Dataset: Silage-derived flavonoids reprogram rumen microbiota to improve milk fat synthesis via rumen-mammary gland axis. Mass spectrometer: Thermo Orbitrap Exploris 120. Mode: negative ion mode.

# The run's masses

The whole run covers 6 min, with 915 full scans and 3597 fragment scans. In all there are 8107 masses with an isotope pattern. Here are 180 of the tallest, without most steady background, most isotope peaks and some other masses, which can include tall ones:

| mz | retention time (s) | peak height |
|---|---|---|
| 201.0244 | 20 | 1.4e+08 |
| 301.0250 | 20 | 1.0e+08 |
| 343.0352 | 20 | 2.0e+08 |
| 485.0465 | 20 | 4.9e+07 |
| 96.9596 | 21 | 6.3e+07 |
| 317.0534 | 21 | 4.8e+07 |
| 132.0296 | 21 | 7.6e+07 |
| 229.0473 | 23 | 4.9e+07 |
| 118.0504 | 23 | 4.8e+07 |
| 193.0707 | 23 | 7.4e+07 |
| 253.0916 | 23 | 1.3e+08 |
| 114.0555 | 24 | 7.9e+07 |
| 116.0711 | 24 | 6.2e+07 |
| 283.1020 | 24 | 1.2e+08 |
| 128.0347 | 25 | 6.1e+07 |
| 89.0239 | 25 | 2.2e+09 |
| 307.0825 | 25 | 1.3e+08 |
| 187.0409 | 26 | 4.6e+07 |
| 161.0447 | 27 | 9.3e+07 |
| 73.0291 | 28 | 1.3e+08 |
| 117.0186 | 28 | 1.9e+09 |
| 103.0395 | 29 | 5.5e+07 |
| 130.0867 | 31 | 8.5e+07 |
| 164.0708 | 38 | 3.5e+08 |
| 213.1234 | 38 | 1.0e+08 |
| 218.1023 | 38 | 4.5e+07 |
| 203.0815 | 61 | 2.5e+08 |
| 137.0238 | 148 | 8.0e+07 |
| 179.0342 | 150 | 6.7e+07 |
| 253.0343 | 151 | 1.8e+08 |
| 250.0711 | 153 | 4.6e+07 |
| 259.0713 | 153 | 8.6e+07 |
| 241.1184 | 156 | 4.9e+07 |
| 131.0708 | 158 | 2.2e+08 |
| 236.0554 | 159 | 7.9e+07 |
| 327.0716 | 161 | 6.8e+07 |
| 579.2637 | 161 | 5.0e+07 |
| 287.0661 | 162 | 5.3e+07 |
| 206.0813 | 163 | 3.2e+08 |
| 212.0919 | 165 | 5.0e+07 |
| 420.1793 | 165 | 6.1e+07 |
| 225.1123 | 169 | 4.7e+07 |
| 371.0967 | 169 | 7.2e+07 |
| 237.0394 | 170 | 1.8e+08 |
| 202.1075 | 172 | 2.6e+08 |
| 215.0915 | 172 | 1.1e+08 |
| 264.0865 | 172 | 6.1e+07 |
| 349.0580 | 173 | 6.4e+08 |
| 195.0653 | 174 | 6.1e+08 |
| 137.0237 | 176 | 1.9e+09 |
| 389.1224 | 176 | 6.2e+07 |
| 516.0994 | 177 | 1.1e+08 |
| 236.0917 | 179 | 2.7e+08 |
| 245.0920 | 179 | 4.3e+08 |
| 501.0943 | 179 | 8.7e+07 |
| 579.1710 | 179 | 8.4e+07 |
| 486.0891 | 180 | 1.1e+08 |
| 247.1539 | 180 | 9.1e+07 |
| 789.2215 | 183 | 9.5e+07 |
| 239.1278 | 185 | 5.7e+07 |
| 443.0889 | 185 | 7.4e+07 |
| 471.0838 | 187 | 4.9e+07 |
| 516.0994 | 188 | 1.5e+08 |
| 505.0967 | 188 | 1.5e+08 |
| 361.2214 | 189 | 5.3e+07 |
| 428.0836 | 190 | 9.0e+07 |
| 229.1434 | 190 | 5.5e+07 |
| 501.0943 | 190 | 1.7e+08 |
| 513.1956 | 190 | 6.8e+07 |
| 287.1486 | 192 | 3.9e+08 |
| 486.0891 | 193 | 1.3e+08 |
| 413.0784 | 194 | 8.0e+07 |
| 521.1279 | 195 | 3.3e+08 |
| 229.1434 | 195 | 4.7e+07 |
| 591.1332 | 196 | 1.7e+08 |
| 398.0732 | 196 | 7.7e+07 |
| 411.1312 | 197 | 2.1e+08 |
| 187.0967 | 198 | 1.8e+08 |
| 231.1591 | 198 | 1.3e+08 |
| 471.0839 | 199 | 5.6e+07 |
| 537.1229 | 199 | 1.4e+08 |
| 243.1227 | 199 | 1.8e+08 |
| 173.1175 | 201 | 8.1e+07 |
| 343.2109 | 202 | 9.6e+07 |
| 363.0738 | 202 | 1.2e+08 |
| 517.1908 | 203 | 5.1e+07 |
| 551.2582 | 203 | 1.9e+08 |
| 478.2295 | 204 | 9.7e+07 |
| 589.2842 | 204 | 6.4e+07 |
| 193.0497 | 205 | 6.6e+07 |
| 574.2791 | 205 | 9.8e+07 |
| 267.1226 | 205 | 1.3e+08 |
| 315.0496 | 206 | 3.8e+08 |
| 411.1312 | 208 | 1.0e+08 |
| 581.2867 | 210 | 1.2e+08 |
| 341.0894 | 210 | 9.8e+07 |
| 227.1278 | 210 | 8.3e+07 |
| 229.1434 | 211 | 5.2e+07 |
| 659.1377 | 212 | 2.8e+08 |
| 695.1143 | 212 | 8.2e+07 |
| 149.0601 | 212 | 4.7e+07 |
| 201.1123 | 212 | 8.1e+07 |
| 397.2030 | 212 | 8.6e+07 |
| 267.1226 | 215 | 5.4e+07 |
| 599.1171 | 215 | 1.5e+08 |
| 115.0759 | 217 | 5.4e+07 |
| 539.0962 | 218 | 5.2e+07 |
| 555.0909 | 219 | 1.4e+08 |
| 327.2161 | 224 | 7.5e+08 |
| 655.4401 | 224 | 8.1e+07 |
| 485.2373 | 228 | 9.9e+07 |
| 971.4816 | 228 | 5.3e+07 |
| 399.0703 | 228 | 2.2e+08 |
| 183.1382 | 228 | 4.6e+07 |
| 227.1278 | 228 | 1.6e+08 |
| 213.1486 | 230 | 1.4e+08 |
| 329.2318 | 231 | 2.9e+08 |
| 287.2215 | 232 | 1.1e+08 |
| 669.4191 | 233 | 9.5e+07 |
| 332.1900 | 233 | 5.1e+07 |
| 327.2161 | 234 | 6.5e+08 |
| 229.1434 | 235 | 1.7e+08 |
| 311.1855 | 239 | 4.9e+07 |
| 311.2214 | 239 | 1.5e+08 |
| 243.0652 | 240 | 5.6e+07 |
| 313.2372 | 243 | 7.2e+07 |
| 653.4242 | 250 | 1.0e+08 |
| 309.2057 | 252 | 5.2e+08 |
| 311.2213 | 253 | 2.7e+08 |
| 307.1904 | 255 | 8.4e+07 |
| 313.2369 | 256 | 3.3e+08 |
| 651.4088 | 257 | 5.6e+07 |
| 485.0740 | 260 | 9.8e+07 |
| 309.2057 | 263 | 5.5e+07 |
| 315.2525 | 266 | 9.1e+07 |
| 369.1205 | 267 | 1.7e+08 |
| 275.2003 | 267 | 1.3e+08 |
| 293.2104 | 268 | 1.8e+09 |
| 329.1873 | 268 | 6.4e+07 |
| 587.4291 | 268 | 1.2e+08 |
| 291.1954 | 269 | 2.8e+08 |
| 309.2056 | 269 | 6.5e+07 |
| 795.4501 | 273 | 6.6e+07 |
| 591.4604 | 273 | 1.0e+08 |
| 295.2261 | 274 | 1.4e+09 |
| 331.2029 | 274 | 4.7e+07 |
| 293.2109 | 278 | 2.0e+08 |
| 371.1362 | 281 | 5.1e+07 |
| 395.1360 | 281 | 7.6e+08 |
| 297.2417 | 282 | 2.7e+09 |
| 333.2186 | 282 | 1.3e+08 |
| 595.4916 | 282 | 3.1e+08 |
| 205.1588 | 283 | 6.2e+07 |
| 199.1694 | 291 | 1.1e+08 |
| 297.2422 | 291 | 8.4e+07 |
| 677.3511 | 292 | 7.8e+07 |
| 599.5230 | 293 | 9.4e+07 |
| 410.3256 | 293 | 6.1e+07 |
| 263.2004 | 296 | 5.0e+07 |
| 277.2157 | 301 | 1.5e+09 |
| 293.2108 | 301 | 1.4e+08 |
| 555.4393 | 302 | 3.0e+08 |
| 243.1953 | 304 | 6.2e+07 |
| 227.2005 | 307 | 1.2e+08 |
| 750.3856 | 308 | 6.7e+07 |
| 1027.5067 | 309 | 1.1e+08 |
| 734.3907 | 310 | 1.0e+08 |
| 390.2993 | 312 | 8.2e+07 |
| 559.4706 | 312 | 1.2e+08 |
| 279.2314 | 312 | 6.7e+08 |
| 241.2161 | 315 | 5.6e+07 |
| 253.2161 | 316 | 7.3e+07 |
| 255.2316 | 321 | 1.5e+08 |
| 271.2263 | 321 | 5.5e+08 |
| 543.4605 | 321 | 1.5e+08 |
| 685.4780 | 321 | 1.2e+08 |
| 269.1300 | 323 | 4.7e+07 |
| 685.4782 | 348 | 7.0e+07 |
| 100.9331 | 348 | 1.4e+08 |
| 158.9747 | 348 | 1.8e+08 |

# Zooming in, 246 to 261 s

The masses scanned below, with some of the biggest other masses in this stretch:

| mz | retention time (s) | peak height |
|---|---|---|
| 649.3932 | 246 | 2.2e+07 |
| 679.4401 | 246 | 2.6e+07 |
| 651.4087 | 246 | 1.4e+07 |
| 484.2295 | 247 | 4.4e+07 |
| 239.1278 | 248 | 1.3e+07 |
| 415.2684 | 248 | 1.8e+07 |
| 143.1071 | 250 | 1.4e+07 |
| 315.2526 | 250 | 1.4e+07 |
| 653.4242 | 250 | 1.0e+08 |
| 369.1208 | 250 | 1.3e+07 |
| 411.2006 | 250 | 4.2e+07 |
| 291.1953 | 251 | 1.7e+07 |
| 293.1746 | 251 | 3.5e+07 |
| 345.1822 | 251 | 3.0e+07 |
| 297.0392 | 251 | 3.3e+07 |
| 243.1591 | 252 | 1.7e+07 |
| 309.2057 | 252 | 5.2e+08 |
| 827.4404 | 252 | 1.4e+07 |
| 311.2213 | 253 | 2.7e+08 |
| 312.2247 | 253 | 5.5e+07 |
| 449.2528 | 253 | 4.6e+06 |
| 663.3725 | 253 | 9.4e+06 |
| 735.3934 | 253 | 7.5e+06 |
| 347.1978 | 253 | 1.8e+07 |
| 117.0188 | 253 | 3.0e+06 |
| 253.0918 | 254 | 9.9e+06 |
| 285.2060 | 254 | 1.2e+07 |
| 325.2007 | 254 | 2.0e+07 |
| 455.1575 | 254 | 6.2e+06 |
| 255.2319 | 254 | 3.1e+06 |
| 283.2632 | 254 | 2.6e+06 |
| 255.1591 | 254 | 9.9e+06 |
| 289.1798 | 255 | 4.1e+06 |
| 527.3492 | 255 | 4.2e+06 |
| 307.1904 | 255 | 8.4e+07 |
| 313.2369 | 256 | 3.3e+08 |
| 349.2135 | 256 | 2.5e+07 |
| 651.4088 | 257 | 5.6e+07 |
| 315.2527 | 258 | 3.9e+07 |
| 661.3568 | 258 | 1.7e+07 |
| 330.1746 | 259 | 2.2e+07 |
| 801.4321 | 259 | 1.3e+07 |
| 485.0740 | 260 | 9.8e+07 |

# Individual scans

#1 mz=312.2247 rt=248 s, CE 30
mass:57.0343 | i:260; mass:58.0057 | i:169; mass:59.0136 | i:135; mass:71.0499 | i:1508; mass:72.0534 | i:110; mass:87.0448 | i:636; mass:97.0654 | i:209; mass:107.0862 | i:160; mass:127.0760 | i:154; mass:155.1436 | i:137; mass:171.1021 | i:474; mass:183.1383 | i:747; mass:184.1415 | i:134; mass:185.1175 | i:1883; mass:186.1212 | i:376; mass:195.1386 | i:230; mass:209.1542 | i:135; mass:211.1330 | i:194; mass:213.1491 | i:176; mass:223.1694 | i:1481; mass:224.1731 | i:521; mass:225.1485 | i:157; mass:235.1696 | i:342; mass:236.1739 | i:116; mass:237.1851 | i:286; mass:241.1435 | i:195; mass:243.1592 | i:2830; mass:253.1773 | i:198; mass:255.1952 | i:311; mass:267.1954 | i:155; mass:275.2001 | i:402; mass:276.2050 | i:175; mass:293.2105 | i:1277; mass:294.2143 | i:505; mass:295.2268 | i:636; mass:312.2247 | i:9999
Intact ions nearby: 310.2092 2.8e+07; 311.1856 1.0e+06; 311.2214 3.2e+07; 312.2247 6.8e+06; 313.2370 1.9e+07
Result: Best ion formula, uncertain: C18H31O4-. The selected precursor is its M+1 isotope peak. (p = 0.65)

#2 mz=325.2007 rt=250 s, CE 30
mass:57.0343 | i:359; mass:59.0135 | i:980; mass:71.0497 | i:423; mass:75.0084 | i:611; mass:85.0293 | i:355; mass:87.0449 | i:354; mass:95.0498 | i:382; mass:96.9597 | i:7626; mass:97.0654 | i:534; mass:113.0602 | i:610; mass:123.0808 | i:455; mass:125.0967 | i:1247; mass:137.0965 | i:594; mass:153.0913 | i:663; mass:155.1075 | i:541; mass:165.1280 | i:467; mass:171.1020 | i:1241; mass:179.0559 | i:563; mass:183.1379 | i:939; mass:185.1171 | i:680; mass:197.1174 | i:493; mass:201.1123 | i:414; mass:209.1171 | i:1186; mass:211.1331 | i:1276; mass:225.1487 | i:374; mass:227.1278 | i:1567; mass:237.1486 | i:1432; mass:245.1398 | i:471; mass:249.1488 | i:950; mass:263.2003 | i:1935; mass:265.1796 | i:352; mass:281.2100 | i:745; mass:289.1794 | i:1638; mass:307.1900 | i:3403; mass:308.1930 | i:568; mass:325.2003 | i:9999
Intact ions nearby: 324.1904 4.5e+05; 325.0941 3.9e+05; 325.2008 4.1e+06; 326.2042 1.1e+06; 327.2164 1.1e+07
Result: Composition C18H29O5-; not identified further. (p = 1.00).
Peak assignments: 325.2003: precursor; 307.1900: C18H27O4- (loss of H2O); 289.1794: C18H25O3- (loss of 2 H2O); 265.1796: C16H25O3- (loss of C2H4O2); 263.2003: C17H27O2- (loss of CH2O3); 249.1488: C15H21O3- (loss of C3H8O2); 237.1486: C14H21O3- (loss of C4H8O2); 227.1278: C12H19O4- (loss of C6H10O); 225.1487: C13H21O3-; 211.1331: C12H19O3-; 209.1171: C12H17O3-; 201.1123: C10H17O4-; 197.1174: C11H17O3-; 185.1171: C10H17O3-; 183.1379: C11H19O2-; 171.1020: C9H15O3-; 165.1280: C11H17O-; 155.1075: C9H15O2-; 153.0913: C9H13O2-; 137.0965: C9H13O-; 125.0967: C8H13O-; 123.0808: C8H11O-; 113.0602: C6H9O2-; 97.0654: C6H9O-; 95.0498: C6H7O-; 87.0449: C4H7O2-; 85.0293: C4H5O2-; 75.0084: C2H3O3-; 71.0497: C4H7O-; 59.0135: C2H3O2-; 57.0343: C3H5O-

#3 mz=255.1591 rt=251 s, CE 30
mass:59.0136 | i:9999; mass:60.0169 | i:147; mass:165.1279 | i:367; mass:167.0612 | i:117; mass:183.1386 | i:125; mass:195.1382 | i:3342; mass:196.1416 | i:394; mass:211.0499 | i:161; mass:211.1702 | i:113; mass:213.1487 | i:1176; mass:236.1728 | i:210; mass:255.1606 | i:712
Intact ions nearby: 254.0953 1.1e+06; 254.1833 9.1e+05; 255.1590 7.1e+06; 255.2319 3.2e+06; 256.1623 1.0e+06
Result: Composition C14H23O4-; not identified further. (p = 1.00).
Peak assignments: 255.1606: precursor; 213.1487: C12H21O3- (loss of C2H2O); 195.1382: C12H19O2- (loss of C2H4O2); 59.0136: C2H3O2-

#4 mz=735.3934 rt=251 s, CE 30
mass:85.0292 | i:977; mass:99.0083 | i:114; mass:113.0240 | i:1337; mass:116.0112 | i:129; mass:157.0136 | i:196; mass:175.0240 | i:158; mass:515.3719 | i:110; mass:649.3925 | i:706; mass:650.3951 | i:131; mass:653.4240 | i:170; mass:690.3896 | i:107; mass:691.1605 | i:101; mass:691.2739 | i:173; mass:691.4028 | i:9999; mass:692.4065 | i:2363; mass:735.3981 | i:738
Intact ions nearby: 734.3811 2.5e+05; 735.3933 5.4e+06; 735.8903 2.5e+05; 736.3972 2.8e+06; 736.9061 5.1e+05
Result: Ion C39H59O13-, likely [M-H]- of C39H60O13; structure open. (p = 0.85).
Peak assignments: 735.3981: precursor; 691.4028: C38H59O11- (loss of CO2); 649.3925: C36H57O10- (loss of C3H2O3); 113.0240: C5H5O3-; 85.0292: C4H5O2-

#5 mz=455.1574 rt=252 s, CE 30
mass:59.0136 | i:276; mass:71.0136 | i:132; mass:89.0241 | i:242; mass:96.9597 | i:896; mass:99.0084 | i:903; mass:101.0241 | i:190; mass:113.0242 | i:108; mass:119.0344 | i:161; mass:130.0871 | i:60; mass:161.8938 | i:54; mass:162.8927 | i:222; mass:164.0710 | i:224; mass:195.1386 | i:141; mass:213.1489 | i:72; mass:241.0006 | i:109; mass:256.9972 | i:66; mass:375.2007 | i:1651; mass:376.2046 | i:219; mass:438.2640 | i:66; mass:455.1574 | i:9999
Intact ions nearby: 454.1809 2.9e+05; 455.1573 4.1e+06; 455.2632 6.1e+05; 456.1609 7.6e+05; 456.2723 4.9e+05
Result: Ion C18H31O11S-, likely [M-H]- of C18H32O11S; structure open. (p = 0.99).
Peak assignments: 455.1574: precursor; 375.2007: C18H31O8- (loss of SO3); 241.0006: C6H9O8S-; 213.1489: C12H21O3-; 195.1386: C12H19O2-; 119.0344: C4H7O4-; 113.0242: C5H5O3-; 101.0241: C4H5O3-; 99.0084: C4H3O3-; 96.9597: HO4S-; 89.0241: C3H5O3-; 71.0136: C3H3O2-; 59.0136: C2H3O2-

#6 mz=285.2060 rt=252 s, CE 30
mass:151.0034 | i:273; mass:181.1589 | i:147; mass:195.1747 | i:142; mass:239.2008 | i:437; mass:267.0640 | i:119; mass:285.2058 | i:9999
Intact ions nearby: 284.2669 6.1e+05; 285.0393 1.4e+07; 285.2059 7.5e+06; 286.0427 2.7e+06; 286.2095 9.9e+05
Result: Composition C16H29O4-; not identified further. (p = 1.00).
Peak assignments: 285.2058: precursor; 239.2008: C15H27O2- (loss of CH2O2); 195.1747: C13H23O- (loss of C3H6O3); 181.1589: C12H21O-

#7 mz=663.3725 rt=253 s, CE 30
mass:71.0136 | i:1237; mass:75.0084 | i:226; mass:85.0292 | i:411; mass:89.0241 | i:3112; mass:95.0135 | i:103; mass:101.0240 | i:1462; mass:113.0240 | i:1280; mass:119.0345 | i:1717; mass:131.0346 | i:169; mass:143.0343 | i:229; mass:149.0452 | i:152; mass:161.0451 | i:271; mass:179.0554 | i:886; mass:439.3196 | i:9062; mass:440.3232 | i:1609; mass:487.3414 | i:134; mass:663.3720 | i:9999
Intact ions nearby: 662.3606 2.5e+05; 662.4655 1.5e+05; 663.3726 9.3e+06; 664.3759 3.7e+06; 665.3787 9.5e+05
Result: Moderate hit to Medicagenic acid 3-O-beta-D-glucoside, CC1(C)CCC2(C(=O)O)CCC3(C)C(=CCC4C5(C)CC(O)C(OC6OC(CO)C(O)C(O)C6O)C(C)(C(=O)O)C5CCC43C)C2C1; C36H56O11 as [M-H]-. The formula is firmer than the structure.
Peak assignments: 663.3720: precursor; 487.3414: C30H47O5-; 439.3196: C29H43O3-; 179.0554: C6H11O6-; 161.0451: C6H9O5-; 113.0240: C5H5O3-; 89.0241: C3H5O3-

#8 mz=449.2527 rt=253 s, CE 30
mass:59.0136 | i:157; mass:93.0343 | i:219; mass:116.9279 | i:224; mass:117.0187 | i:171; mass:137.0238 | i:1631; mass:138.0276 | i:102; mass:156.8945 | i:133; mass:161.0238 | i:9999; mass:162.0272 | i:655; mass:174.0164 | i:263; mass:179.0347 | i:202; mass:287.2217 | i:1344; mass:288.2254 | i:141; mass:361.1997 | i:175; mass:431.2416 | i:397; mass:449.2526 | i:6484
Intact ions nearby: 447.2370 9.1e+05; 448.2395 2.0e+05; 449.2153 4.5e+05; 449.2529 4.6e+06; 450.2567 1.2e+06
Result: Ion C25H37O7-, likely [M-H]- of C25H38O7; structure open. (p = 0.96). Likely class: Cinnamic acids and derivatives.
Peak assignments: 449.2526: precursor; 287.2217: C16H31O4-; 161.0238: C9H5O3-; 137.0238: C7H5O3-

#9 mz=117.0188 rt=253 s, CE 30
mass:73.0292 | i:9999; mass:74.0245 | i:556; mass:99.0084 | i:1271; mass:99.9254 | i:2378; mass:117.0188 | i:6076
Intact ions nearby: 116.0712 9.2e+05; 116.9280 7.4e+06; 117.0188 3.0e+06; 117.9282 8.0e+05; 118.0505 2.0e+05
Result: Composition C4H5O4-; not identified further. (p = 1.00).
Peak assignments: 117.0188: precursor; 99.0084: C4H3O3- (loss of H2O); 73.0292: C3H5O2- (loss of CO2)

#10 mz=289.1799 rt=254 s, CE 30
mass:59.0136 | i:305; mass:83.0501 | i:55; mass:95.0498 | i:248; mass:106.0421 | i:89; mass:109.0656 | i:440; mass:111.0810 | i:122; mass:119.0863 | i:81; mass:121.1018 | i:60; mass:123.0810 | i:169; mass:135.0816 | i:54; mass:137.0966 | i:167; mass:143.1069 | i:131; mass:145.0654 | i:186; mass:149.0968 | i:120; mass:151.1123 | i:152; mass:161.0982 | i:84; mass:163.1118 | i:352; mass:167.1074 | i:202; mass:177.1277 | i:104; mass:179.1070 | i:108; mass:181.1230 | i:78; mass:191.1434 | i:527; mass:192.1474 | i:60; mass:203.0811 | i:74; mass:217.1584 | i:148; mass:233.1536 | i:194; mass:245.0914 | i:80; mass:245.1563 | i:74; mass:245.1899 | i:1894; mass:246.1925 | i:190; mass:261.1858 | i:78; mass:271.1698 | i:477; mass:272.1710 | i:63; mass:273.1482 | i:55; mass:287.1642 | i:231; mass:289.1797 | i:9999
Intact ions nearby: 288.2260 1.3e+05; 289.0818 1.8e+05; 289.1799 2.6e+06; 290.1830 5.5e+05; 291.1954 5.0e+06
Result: Elutes with scan 2, whose fragments include this mass, so it may be a piece broken off in the ion source. Without that clue: Composition C18H25O3-; not identified further. (p = 1.00).
Peak assignments: 289.1797: precursor; 271.1698: C18H23O2- (loss of H2O); 261.1858: C17H25O2- (loss of CO); 245.1899: C17H25O- (loss of CO2); 233.1536: C15H21O2- (loss of C3H4O); 217.1584: C15H21O- (loss of C3H4O2); 191.1434: C13H19O- (loss of C5H6O2); 181.1230: C11H17O2-; 179.1070: C11H15O2-; 177.1277: C12H17O-; 167.1074: C10H15O2-; 163.1118: C11H15O-; 151.1123: C10H15O-; 149.0968: C10H13O-; 145.0654: C10H9O-; 143.1069: C8H15O2-; 137.0966: C9H13O-; 123.0810: C8H11O-; 119.0863: C9H11-; 111.0810: C7H11O-; 109.0656: C7H9O-; 95.0498: C6H7O-; 59.0136: C2H3O2-

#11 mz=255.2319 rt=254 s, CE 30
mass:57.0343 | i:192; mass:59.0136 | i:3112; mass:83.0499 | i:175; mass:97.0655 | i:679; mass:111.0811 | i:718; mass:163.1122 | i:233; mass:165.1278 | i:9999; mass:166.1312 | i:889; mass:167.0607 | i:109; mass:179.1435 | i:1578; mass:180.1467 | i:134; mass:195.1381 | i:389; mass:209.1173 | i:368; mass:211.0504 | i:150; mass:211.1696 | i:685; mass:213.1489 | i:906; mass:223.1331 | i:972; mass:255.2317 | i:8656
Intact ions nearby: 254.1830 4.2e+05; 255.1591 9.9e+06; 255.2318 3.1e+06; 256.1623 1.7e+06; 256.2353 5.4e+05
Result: Composition C16H31O2-; not identified further. May be an in-source fragment. The spectrum may be mixed.

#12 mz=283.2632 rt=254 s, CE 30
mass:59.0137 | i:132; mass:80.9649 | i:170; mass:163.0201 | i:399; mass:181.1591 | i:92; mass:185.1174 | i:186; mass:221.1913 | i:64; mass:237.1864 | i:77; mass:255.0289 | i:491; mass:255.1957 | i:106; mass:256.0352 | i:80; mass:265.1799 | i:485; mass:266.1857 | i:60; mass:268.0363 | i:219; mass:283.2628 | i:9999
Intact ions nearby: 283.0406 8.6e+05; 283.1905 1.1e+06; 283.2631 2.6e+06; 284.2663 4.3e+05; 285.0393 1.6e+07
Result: Best ion formula, uncertain: C18H35O2-. The spectrum may be mixed.

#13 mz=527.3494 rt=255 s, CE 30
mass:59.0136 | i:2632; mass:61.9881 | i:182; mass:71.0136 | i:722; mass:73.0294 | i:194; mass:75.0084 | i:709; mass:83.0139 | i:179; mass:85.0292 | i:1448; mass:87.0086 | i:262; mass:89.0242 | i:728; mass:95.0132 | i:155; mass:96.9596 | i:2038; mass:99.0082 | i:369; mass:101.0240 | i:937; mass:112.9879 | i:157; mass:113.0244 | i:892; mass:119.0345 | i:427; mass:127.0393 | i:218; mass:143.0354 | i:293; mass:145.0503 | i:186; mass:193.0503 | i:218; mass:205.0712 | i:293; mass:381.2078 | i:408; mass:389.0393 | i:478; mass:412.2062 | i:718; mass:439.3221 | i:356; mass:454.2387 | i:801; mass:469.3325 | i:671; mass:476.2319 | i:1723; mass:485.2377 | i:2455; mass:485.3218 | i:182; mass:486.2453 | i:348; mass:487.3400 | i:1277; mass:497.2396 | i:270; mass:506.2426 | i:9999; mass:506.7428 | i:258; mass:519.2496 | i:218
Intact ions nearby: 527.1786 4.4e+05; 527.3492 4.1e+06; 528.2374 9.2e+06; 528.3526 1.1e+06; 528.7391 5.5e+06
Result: By mass alone: 113.0244 C5H5O3-, 101.0240 C4H5O3-, 89.0242 C3H5O3-, 85.0292 C4H5O2-, 75.0084 C2H3O3-, 71.0136 C3H3O2-, 59.0136 C2H3O2-.

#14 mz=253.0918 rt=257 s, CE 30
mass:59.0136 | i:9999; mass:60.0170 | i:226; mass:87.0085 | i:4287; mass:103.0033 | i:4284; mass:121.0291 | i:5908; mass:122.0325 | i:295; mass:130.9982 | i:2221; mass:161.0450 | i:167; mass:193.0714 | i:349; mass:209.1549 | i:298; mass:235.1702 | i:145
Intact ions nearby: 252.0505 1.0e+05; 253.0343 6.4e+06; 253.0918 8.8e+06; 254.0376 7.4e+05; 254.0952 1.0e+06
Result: Composition C9H17O8-; not identified further. (p = 0.99).
Peak assignments: 130.9982: C4H3O5-; 121.0291: C7H5O2-; 103.0033: C3H3O4-; 87.0085: C3H3O3-; 59.0136: C2H3O2-
Chance of each structure for C7H14O6 [M+CH3COO]-: Quebrachitol, COC1C(O)C(O)C(O)C(O)C1O (10%); Methyl beta-galactoside, COC1OC(CO)C(O)C(O)C1O (4%); other (86%)

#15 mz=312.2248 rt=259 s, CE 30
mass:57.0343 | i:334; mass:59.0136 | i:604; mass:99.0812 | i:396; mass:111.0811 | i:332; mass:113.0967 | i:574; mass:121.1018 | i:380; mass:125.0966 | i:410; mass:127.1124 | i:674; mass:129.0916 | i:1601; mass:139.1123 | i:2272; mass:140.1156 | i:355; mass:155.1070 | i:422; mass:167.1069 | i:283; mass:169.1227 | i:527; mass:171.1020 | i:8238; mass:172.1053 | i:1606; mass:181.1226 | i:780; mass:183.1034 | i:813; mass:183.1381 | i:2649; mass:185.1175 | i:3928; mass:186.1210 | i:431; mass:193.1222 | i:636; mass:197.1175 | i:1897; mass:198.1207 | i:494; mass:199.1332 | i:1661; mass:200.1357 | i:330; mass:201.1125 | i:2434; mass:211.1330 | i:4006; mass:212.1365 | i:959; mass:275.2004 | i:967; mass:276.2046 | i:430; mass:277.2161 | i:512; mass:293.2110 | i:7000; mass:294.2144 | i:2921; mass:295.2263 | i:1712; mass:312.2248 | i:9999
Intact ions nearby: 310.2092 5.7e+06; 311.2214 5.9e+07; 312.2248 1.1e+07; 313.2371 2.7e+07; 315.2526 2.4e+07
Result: Ion C18H31O4-, likely [M-H]- of C18H32O4; structure open. The selected precursor is its M+1 isotope peak. (p = 0.92)

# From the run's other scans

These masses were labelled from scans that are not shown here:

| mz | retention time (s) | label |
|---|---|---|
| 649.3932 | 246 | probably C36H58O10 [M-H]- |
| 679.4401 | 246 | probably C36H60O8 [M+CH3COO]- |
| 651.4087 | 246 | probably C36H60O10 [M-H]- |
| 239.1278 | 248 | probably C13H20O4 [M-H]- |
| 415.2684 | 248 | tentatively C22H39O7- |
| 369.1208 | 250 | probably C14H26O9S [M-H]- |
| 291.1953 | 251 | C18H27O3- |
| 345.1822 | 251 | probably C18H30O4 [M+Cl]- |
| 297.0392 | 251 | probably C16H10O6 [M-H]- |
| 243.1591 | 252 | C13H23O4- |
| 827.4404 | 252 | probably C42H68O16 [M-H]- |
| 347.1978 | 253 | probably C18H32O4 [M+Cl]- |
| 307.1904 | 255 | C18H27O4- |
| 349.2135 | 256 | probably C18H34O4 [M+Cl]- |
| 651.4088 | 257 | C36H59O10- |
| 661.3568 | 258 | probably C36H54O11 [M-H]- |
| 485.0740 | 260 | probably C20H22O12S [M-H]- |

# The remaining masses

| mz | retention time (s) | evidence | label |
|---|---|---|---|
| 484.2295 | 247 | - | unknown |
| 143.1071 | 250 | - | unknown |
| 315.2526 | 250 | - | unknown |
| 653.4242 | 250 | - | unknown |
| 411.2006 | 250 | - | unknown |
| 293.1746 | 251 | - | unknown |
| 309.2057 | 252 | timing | probably [M-H]- of the molecule that gives 345.1822 (C18H30O4) |
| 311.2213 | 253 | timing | probably [M-H]- of the molecule that gives 347.1978 (C18H32O4) |
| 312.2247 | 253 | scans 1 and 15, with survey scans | probably an isotope peak of 311.2213 |
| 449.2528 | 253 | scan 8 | probably C25H38O7 [M-H]- |
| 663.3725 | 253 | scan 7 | tentatively Medicagenic acid 3-O-beta-D-glucoside or an isomer, C36H56O11 [M-H]- |
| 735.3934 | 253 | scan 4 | probably C39H60O13 [M-H]- |
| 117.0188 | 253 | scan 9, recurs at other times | C4H5O4- (perhaps background, or a peak's tail) |
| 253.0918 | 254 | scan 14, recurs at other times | C9H17O8- (perhaps background, or a peak's tail) |
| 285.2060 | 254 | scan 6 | C16H29O4- |
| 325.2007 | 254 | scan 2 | C18H29O5- |
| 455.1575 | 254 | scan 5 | probably C18H32O11S [M-H]- |
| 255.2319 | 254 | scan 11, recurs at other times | probably C16H31O2- (the spectrum may be mixed) (perhaps background, or a peak's tail) |
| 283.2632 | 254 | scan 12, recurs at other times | tentatively C18H35O2- (the spectrum may be mixed) (perhaps background, or a peak's tail) |
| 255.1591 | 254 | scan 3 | C14H23O4- |
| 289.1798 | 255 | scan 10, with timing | C18H25O3-, probably an in-source fragment of the molecule that gives 325.2007 (C18H29O5-) |
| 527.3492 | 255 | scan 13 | unknown |
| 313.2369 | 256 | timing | probably [M-H]- of the molecule that gives 349.2135 (C18H34O4) |
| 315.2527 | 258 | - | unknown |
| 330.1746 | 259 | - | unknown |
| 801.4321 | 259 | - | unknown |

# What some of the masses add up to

- At 251 s, 2 masses probably come from one molecule, C18H30O4: 345.1822 [M+Cl]- and 309.2057 [M-H]-.
- At 253 s, 2 masses probably come from one molecule, C18H32O4: 347.1978 [M+Cl]- and 311.2213 [M-H]-.
- At 256 s, 2 masses probably come from one molecule, C18H34O4: 349.2135 [M+Cl]- and 313.2369 [M-H]-.